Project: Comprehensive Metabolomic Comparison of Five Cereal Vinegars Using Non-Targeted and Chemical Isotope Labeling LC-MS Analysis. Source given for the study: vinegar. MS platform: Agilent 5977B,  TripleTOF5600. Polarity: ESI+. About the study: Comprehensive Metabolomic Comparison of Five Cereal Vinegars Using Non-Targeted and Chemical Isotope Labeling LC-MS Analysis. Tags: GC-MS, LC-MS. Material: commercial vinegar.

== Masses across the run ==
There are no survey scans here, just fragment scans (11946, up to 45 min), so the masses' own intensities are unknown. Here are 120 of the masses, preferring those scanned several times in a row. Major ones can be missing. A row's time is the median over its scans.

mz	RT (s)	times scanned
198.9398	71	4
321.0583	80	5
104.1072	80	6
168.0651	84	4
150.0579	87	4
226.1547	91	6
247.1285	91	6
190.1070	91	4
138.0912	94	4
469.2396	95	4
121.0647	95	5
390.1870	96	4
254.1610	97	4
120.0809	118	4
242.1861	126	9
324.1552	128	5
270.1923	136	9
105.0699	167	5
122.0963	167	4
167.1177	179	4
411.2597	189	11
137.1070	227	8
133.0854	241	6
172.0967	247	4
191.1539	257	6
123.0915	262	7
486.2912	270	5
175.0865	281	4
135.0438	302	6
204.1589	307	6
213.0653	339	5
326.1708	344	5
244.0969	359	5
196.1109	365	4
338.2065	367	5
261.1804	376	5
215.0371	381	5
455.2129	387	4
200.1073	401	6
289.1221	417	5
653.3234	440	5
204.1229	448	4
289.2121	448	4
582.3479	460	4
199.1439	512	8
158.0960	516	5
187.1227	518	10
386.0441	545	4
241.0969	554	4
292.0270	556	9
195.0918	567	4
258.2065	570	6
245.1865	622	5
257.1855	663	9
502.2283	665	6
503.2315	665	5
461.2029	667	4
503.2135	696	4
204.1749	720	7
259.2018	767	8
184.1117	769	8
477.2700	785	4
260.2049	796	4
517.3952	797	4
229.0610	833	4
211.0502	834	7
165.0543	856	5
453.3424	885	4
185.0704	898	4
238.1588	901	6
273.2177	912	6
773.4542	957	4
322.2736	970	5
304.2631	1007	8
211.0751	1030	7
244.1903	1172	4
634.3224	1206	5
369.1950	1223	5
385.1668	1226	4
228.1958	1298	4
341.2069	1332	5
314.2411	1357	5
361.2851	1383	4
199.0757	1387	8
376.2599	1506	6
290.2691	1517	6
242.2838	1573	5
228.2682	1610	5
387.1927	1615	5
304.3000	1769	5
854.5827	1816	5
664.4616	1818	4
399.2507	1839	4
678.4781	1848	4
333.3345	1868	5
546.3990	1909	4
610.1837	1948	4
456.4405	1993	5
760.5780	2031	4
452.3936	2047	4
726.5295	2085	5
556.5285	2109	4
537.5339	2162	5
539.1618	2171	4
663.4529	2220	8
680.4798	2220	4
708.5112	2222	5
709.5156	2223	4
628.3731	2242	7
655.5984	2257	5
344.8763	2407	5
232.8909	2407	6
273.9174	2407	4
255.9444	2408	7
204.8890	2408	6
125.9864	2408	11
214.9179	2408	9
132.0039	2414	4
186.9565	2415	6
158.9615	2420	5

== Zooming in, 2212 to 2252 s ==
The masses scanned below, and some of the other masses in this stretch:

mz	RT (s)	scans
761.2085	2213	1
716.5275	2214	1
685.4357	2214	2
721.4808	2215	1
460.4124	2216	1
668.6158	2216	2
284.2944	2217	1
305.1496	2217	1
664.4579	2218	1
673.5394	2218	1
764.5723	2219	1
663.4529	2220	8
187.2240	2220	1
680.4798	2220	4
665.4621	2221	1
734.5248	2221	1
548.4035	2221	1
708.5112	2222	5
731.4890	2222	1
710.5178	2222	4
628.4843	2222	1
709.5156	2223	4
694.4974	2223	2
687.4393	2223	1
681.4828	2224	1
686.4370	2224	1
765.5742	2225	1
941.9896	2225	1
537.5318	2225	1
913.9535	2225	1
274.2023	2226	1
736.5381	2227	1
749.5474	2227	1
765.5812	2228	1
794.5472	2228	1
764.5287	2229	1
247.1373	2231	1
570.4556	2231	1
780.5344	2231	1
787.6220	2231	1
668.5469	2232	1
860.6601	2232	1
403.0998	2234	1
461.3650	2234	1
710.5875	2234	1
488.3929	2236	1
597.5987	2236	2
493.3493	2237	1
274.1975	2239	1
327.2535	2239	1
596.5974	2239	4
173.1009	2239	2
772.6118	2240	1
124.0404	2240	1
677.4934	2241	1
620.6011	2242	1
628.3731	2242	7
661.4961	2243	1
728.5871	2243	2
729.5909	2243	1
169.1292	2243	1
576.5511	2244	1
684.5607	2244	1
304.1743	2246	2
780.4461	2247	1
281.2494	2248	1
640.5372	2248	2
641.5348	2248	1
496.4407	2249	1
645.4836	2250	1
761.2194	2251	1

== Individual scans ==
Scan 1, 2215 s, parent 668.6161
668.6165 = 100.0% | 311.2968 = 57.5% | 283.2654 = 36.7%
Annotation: Ion formula probably C41H82NO5+. This scan alone may not settle the call. Estimated probability 0.82.
Fragment ions:
m/z 668.6165 precursor
m/z 311.2968 C20H39O2+
m/z 283.2654 C18H35O2+

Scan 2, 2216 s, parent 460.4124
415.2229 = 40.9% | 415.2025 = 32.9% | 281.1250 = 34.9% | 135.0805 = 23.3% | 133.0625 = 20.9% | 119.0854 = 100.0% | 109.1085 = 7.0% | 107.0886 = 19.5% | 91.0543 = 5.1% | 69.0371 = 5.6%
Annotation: Ion formula probably C30H54NO2+.

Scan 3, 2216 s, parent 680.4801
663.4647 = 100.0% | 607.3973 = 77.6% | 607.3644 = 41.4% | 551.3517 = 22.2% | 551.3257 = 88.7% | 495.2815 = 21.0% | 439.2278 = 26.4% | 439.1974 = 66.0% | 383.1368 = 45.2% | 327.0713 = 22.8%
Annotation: The ion is C42H67NO4P+. Another ion of the same compound would help confirm this. Much of the strong signal is not assigned to this ion.

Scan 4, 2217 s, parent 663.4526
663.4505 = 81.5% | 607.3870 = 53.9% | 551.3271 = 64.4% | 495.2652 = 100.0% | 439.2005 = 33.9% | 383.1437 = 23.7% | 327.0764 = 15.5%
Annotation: Level 2: Tris(2,4-di-tert-butylphenyl)phosphate | C42H63O4P | [M+H]+ | CC(C)(C)c1cc(C(C)(C)C)ccc1OP(=O)(Oc1ccc(C(C)(C)C)cc1C(C)(C)C)Oc1ccc(C(C)(C)C)cc1C(C)(C)C A positional isomer or stereoisomer could give the same spectrum. Compound class: Organic acids and derivatives > Organic phosphoric acids and derivatives.
Fragment ions:
m/z 663.4505 precursor
m/z 551.3271 C34H48O4P+
m/z 495.2652 C30H40O4P+
m/z 383.1437 C22H24O4P+

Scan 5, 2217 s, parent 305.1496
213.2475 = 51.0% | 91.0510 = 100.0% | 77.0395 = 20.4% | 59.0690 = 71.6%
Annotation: Ion formula probably C16H21N2O4+.

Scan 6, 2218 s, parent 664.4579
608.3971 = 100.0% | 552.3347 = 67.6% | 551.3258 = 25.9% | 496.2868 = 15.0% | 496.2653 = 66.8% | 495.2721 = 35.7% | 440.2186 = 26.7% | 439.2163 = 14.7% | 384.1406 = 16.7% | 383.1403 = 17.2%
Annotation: [M+H]+ of C42H63O4P; best candidate, uncertain: Tris(2,4-di-tert-butylphenyl)phosphate, CC(C)(C)c1ccc(OP(=O)(Oc2ccc(C(C)(C)C)cc2C(C)(C)C)Oc2ccc(C(C)(C)C)cc2C(C)(C)C)c(C(C)(C)C)c1. What was isolated is the M+1 isotope of that ion. Estimated probability 0.64.

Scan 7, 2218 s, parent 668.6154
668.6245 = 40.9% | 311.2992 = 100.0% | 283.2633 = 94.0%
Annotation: Ion formula probably C41H82NO5+.

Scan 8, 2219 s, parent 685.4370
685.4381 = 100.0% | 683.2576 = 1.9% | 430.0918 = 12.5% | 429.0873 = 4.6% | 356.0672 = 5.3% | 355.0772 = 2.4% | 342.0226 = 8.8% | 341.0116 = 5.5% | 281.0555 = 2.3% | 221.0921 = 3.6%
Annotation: The ion is C42H63NaO4P+. Another ion of the same compound would help confirm this.

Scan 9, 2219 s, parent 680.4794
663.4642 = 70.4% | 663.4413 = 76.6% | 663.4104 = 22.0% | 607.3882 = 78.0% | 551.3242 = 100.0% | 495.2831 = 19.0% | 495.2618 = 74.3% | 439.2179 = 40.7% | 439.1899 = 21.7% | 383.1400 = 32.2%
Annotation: Comes out with scan 4, and the two masses fit one molecule, C42H63O4P, as [M+H]+ there and [M+NH4]+ here. So this ion is probably C42H67NO4P+.

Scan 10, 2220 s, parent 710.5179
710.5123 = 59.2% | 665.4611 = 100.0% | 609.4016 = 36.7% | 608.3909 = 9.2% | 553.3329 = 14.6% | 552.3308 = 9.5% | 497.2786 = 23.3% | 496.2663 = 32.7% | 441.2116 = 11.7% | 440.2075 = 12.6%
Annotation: Losses from the precursor: C2H7N to 665.4611. Candidate ion formulas, none certain: C40H72NO9+, score 0.33. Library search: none.

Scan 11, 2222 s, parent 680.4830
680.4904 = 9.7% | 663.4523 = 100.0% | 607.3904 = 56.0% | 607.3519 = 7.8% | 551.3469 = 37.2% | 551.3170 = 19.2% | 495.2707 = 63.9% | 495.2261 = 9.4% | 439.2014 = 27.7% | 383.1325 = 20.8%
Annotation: Elutes with scan 4, and together they fit one molecule, C42H63O4P, as [M+H]+ there and [M+NH4]+ here. So this ion is probably C42H67NO4P+.
Fragment ions:
m/z 663.4523 C42H64O4P+ loss of NH3
m/z 607.3904 C38H56O4P+ loss of C4H11N
m/z 495.2707 C30H40O4P+
m/z 439.2014 C26H32O4P+

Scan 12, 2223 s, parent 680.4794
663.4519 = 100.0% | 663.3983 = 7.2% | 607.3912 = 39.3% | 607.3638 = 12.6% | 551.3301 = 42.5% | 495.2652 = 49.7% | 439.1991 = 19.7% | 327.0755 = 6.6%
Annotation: Elutes with scan 4, and the two masses fit one molecule, C42H63O4P, as [M+H]+ there and [M+NH4]+ here. [M+NH4]+ of C42H63O4P, probably Tris(2,4-di-tert-butylphenyl)phosphate, CC(C)(C)c1ccc(OP(=O)(Oc2ccc(C(C)(C)C)cc2C(C)(C)C)Oc2ccc(C(C)(C)C)cc2C(C)(C)C)c(C(C)(C)C)c1. Estimated probability 0.72. Class: Organic phosphoric acids and derivatives.
Fragment ions:
m/z 663.4519 C42H64O4P+ loss of NH3
m/z 607.3912 C38H56O4P+ loss of C4H11N
m/z 551.3301 C34H48O4P+
m/z 495.2652 C30H40O4P+
Ranked candidates for C42H63O4P [M+NH4]+:
72% Tris(2,4-di-tert-butylphenyl)phosphate, CC(C)(C)c1ccc(OP(=O)(Oc2ccc(C(C)(C)C)cc2C(C)(C)C)Oc2ccc(C(C)(C)C)cc2C(C)(C)C)c(C(C)(C)C)c1
4% tris(3,5-ditert-butylphenyl) phosphate, CC(C)(C)c1cc(OP(=O)(Oc2cc(C(C)(C)C)cc(C(C)(C)C)c2)Oc2cc(C(C)(C)C)cc(C(C)(C)C)c2)cc(C(C)(C)C)c1
24% not listed

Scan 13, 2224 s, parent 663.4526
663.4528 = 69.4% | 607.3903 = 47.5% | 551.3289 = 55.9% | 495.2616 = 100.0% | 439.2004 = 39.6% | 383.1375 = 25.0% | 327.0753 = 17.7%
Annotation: Ion formula probably C42H64O4P+. Another ion of the same compound would help confirm this.

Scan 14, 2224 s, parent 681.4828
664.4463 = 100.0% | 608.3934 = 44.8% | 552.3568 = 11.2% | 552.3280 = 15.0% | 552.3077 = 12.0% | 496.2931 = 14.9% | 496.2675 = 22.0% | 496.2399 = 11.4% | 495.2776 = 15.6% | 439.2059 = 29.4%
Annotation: Ion formula probably C42H67NO4P+. What was isolated is the M+1 isotope of that ion. Estimated probability 0.83.

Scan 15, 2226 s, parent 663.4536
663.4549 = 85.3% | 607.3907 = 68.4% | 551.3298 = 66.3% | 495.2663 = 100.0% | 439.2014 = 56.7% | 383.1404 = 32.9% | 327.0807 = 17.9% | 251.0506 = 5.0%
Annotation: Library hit: Tris(2,4-di-tert-butylphenyl)phosphate; C42H63O4P; [M+H]+; c1cc(C(C)(C)C)cc(C(C)(C)C)c1OP(=O)(Oc1ccc(C(C)(C)C)cc1C(C)(C)C)Oc1ccc(C(C)(C)C)cc1C(C)(C)C.
Fragment ions:
m/z 663.4549 precursor
m/z 607.3907 C38H56O4P+ loss of C4H8
m/z 551.3298 C34H48O4P+
m/z 495.2663 C30H40O4P+
m/z 439.2014 C26H32O4P+
m/z 383.1404 C22H24O4P+

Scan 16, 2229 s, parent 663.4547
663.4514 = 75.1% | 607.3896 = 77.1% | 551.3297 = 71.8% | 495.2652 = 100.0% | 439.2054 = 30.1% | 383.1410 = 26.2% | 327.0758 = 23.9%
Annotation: Level 2: Tris(2,4-di-tert-butylphenyl)phosphate | C42H63O4P | [M+H]+ | CC(C)(C)c1ccc(OP(=O)(Oc2ccc(C(C)(C)C)cc2C(C)(C)C)Oc2ccc(C(C)(C)C)cc2C(C)(C)C)c(C(C)(C)C)c1. Belongs to Organic phosphoric acids and derivatives.
Fragment ions:
m/z 663.4514 precursor
m/z 607.3896 C38H56O4P+ loss of C4H8
m/z 551.3297 C34H48O4P+
m/z 495.2652 C30H40O4P+
m/z 439.2054 C26H32O4P+
m/z 383.1410 C22H24O4P+

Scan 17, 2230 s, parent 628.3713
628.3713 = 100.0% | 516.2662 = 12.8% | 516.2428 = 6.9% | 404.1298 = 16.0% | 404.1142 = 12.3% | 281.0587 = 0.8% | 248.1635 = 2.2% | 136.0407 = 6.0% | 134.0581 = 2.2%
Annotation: Ion formula probably C38H50N3O5+.

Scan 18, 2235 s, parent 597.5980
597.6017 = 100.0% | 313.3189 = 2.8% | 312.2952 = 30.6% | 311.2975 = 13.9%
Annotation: Ion formula probably C38H78NO3+. What was isolated is the M+1 isotope of that ion.

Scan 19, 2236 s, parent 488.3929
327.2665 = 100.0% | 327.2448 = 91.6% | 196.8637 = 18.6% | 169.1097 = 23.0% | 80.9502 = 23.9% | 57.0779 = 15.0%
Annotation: The ion is C27H54NO6+. This scan alone may not settle the call. Much of the strong signal is not assigned to this ion.

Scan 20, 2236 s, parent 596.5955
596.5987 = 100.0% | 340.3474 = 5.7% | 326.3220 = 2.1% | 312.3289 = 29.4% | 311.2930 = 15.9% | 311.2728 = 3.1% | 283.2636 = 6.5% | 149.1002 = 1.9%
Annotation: The ion is C38H78NO3+. Estimated probability 0.99. Class: Fatty Acyls.
Fragment ions:
m/z 596.5987 precursor
m/z 312.3289 C20H42NO+
m/z 311.2930 C20H39O2+
m/z 283.2636 C18H35O2+
Ranked candidates for C38H77NO3 [M+H]+:
12% 2-[hexadecyl(2-hydroxyethyl)amino]ethyl octadecanoate, CCCCCCCCCCCCCCCCCC(=O)OCCN(CCO)CCCCCCCCCCCCCCCC
88% not listed

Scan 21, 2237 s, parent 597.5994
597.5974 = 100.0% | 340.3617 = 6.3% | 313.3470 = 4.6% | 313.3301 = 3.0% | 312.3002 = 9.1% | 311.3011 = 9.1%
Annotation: The ion is C38H78NO3+. What was isolated is the M+1 isotope of that ion.

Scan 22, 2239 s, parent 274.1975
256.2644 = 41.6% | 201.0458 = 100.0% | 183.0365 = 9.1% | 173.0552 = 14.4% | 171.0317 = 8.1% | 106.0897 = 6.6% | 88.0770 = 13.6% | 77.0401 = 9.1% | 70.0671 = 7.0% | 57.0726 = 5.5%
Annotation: Fragments with one fitting formula: 88.0770 C4H10NO+. No confident formula. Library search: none.

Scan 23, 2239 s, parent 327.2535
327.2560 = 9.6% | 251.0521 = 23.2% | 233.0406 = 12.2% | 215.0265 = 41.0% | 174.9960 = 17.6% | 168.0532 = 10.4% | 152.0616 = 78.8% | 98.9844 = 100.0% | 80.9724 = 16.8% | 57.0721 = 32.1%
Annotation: Ion formula probably C19H35O4+. This spectrum alone may not be enough to confirm it.

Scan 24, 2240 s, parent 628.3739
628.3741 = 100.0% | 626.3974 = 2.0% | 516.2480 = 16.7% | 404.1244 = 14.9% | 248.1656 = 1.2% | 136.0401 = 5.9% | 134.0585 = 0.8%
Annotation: Level 2: Bemotrizinol | C38H49N3O5 | [M+H]+ | CCCCC(CC)COc1ccc(-c2nc(-c3ccc(OC)cc3)nc(-c3ccc(OCC(CC)CCCC)cc3O)n2)c(O)c1. (Benzenoids / Phenol ethers).
Fragment ions:
m/z 628.3741 precursor
m/z 516.2480 C30H34N3O5+
m/z 404.1244 C22H18N3O5+
m/z 248.1656 C15H22NO2+
m/z 136.0401 C7H6NO2+

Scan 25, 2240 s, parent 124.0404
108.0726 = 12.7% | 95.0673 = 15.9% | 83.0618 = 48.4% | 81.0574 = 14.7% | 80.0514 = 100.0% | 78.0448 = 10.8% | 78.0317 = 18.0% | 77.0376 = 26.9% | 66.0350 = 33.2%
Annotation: Losses from the precursor: CO2 to 80.0514. Fragments with one fitting formula: 66.0350 C4H4N+. No confident formula. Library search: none.

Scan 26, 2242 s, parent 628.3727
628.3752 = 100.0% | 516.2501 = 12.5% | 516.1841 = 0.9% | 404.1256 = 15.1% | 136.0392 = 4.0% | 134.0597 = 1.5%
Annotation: Putatively Bemotrizinol (C38H49N3O5, [M+H]+): CCCCC(CC)COc1ccc(-c2nc(-c3ccc(OC)cc3)nc(-c3ccc(OCC(CC)CCCC)cc3O)n2)c(O)c1. Class: Benzenoids / Phenol ethers.
Fragment ions:
m/z 628.3752 precursor
m/z 516.2501 C30H34N3O5+
m/z 404.1256 C22H18N3O5+
m/z 136.0392 C7H6NO2+
m/z 134.0597 C8H8NO+

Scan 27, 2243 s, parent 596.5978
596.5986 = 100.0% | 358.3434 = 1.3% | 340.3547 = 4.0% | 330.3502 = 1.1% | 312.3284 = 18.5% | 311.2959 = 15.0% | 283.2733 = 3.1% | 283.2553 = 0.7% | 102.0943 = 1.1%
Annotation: Ion formula probably C38H78NO3+. Estimated probability 0.85.
Fragment ions:
m/z 596.5986 precursor
m/z 312.3284 C20H42NO+
m/z 311.2959 C20H39O2+

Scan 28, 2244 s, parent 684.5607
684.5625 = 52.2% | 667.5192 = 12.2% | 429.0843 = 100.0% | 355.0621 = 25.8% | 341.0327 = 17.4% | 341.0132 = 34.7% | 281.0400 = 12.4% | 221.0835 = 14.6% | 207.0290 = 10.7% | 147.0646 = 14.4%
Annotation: Reads as siloxane background ion. This scan alone may not settle the call. Estimated probability 0.81.

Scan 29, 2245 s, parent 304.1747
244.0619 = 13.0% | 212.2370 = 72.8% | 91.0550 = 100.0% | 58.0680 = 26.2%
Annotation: Ion formula probably C14H26NO6+. This spectrum alone may not be enough to confirm it.

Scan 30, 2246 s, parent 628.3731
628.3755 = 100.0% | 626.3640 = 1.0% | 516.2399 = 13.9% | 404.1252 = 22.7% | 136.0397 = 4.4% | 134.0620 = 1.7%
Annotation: [M+H]+ of C38H49N3O5, probably Bemotrizinol, CCCCC(CC)COc1ccc(-c2nc(-c3ccc(OC)cc3)nc(-c3ccc(OCC(CC)CCCC)cc3O)n2)c(O)c1. Estimated probability 0.71. Class: Phenol ethers.
Fragment ions:
m/z 628.3755 precursor
m/z 404.1252 C22H18N3O5+
m/z 136.0397 C7H6NO2+
Ranked candidates for C38H49N3O5 [M+H]+:
71% Bemotrizinol, CCCCC(CC)COc1ccc(-c2nc(-c3ccc(OC)cc3)nc(-c3ccc(OCC(CC)CCCC)cc3O)n2)c(O)c1
4% CCCCC(CC)COc1cc(O)cc(-c2nc(-c3ccc(OC)cc3)nc(-c3ccc(OCC(CC)CCCC)cc3O)n2)c1
3% CCC(C)CC(CC)Oc1ccc(-c2nc(-c3ccc(OC)cc3)nc(-c3ccc(OC(CC)CC(C)CC)cc3O)n2)c(O)c1
22% not listed

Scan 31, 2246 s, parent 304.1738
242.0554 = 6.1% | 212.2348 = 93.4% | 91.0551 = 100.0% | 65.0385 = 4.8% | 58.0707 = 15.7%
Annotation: Ion formula probably C14H26NO6+. This spectrum alone may not be enough to confirm it.

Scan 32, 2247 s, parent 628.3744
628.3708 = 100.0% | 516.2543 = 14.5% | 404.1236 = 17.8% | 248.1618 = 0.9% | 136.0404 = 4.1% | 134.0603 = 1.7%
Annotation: Level 2: Bemotrizinol | C38H49N3O5 | [M+H]+ | CCCCC(CC)COc1ccc(-c2nc(-c3ccc(OC)cc3)nc(-c3ccc(OCC(CC)CCCC)cc3O)n2)c(O)c1.
Fragment ions:
m/z 628.3708 precursor
m/z 516.2543 C30H34N3O5+
m/z 404.1236 C22H18N3O5+
m/z 248.1618 C10H22N3O4+
m/z 136.0404 C7H6NO2+
m/z 134.0603 C8H8NO+

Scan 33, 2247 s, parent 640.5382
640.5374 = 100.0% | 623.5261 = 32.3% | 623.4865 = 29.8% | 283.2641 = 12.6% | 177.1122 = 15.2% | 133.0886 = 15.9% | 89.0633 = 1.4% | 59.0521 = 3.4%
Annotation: Ion formula probably C34H74NO9+.

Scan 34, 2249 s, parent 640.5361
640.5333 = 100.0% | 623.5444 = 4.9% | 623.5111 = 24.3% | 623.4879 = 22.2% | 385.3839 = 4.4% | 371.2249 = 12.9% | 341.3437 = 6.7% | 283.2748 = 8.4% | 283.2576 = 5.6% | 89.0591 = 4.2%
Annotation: Ion formula probably C34H74NO9+. This scan alone may not settle the call.

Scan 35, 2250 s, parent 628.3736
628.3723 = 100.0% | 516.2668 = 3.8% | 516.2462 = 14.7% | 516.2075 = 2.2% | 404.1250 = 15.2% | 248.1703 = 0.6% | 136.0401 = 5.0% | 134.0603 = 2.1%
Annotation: C38H49N3O5, seen as [M+H]+. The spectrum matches Bemotrizinol, CCCCC(CC)COc1ccc(-c2nc(-c3ccc(OC)cc3)nc(-c3ccc(OCC(CC)CCCC)cc3O)n2)c(O)c1 (MSI level 2).
Fragment ions:
m/z 628.3723 precursor
m/z 404.1250 C22H18N3O5+
m/z 136.0401 C7H6NO2+
m/z 134.0603 C8H8NO+

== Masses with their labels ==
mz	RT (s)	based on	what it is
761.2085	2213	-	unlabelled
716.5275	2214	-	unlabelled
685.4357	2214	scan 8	probably C42H63NaO4P+
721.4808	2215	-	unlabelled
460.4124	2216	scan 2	tentatively C30H54NO2+
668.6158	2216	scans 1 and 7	tentatively C41H82NO5+
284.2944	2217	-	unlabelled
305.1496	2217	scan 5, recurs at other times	tentatively C16H21N2O4+ (perhaps background, or a peak's tail)
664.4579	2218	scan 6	perhaps an isotope peak of C42H64O4P+
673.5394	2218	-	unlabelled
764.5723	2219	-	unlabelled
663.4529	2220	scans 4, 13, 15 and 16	putatively Tris(2,4-di-tert-butylphenyl)phosphate, C42H63O4P [M+H]+, usually a lab contaminant
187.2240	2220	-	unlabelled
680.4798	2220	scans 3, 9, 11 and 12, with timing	probably [M+NH4]+ of the molecule that gives 663.4529 (putatively Tris(2,4-di-tert-butylphenyl)phosphate), usually a lab contaminant
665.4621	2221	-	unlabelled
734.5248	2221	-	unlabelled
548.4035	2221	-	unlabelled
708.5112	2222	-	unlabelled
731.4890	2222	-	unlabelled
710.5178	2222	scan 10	unlabelled
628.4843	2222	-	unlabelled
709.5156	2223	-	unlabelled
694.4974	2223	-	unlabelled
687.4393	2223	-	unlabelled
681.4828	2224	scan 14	perhaps an isotope peak of C42H67NO4P+
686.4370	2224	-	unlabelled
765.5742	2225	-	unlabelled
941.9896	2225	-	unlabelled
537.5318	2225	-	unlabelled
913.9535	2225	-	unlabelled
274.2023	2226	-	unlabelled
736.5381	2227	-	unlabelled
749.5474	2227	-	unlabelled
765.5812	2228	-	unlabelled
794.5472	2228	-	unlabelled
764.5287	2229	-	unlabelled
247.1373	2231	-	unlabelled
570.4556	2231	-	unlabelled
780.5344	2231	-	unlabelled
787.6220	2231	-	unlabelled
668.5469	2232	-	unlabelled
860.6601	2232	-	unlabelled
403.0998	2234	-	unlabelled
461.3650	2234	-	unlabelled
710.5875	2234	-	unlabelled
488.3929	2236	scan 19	probably C27H54NO6+ (the spectrum may be mixed)
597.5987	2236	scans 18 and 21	perhaps an isotope peak of C38H78NO3+
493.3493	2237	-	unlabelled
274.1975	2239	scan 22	unlabelled
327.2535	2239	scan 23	tentatively C19H35O4+
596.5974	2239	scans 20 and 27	C38H78NO3+
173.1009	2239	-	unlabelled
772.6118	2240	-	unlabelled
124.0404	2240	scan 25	unlabelled
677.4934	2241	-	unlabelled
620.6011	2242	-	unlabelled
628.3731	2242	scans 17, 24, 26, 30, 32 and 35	putatively Bemotrizinol, C38H49N3O5 [M+H]+, usually a lab contaminant
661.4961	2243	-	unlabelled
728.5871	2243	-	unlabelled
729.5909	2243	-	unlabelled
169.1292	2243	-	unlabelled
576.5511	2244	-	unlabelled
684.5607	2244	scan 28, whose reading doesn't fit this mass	unlabelled
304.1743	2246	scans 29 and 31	tentatively C14H26NO6+
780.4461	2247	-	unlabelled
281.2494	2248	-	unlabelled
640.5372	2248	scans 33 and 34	tentatively C34H74NO9+
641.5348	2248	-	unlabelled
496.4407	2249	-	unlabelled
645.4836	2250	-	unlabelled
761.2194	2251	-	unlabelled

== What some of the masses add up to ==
- At 2220 s, 2 masses probably come from one molecule, putatively Tris(2,4-di-tert-butylphenyl)phosphate (C42H63O4P), usually a lab contaminant: 663.4529 [M+H]+ and 680.4798 [M+NH4]+.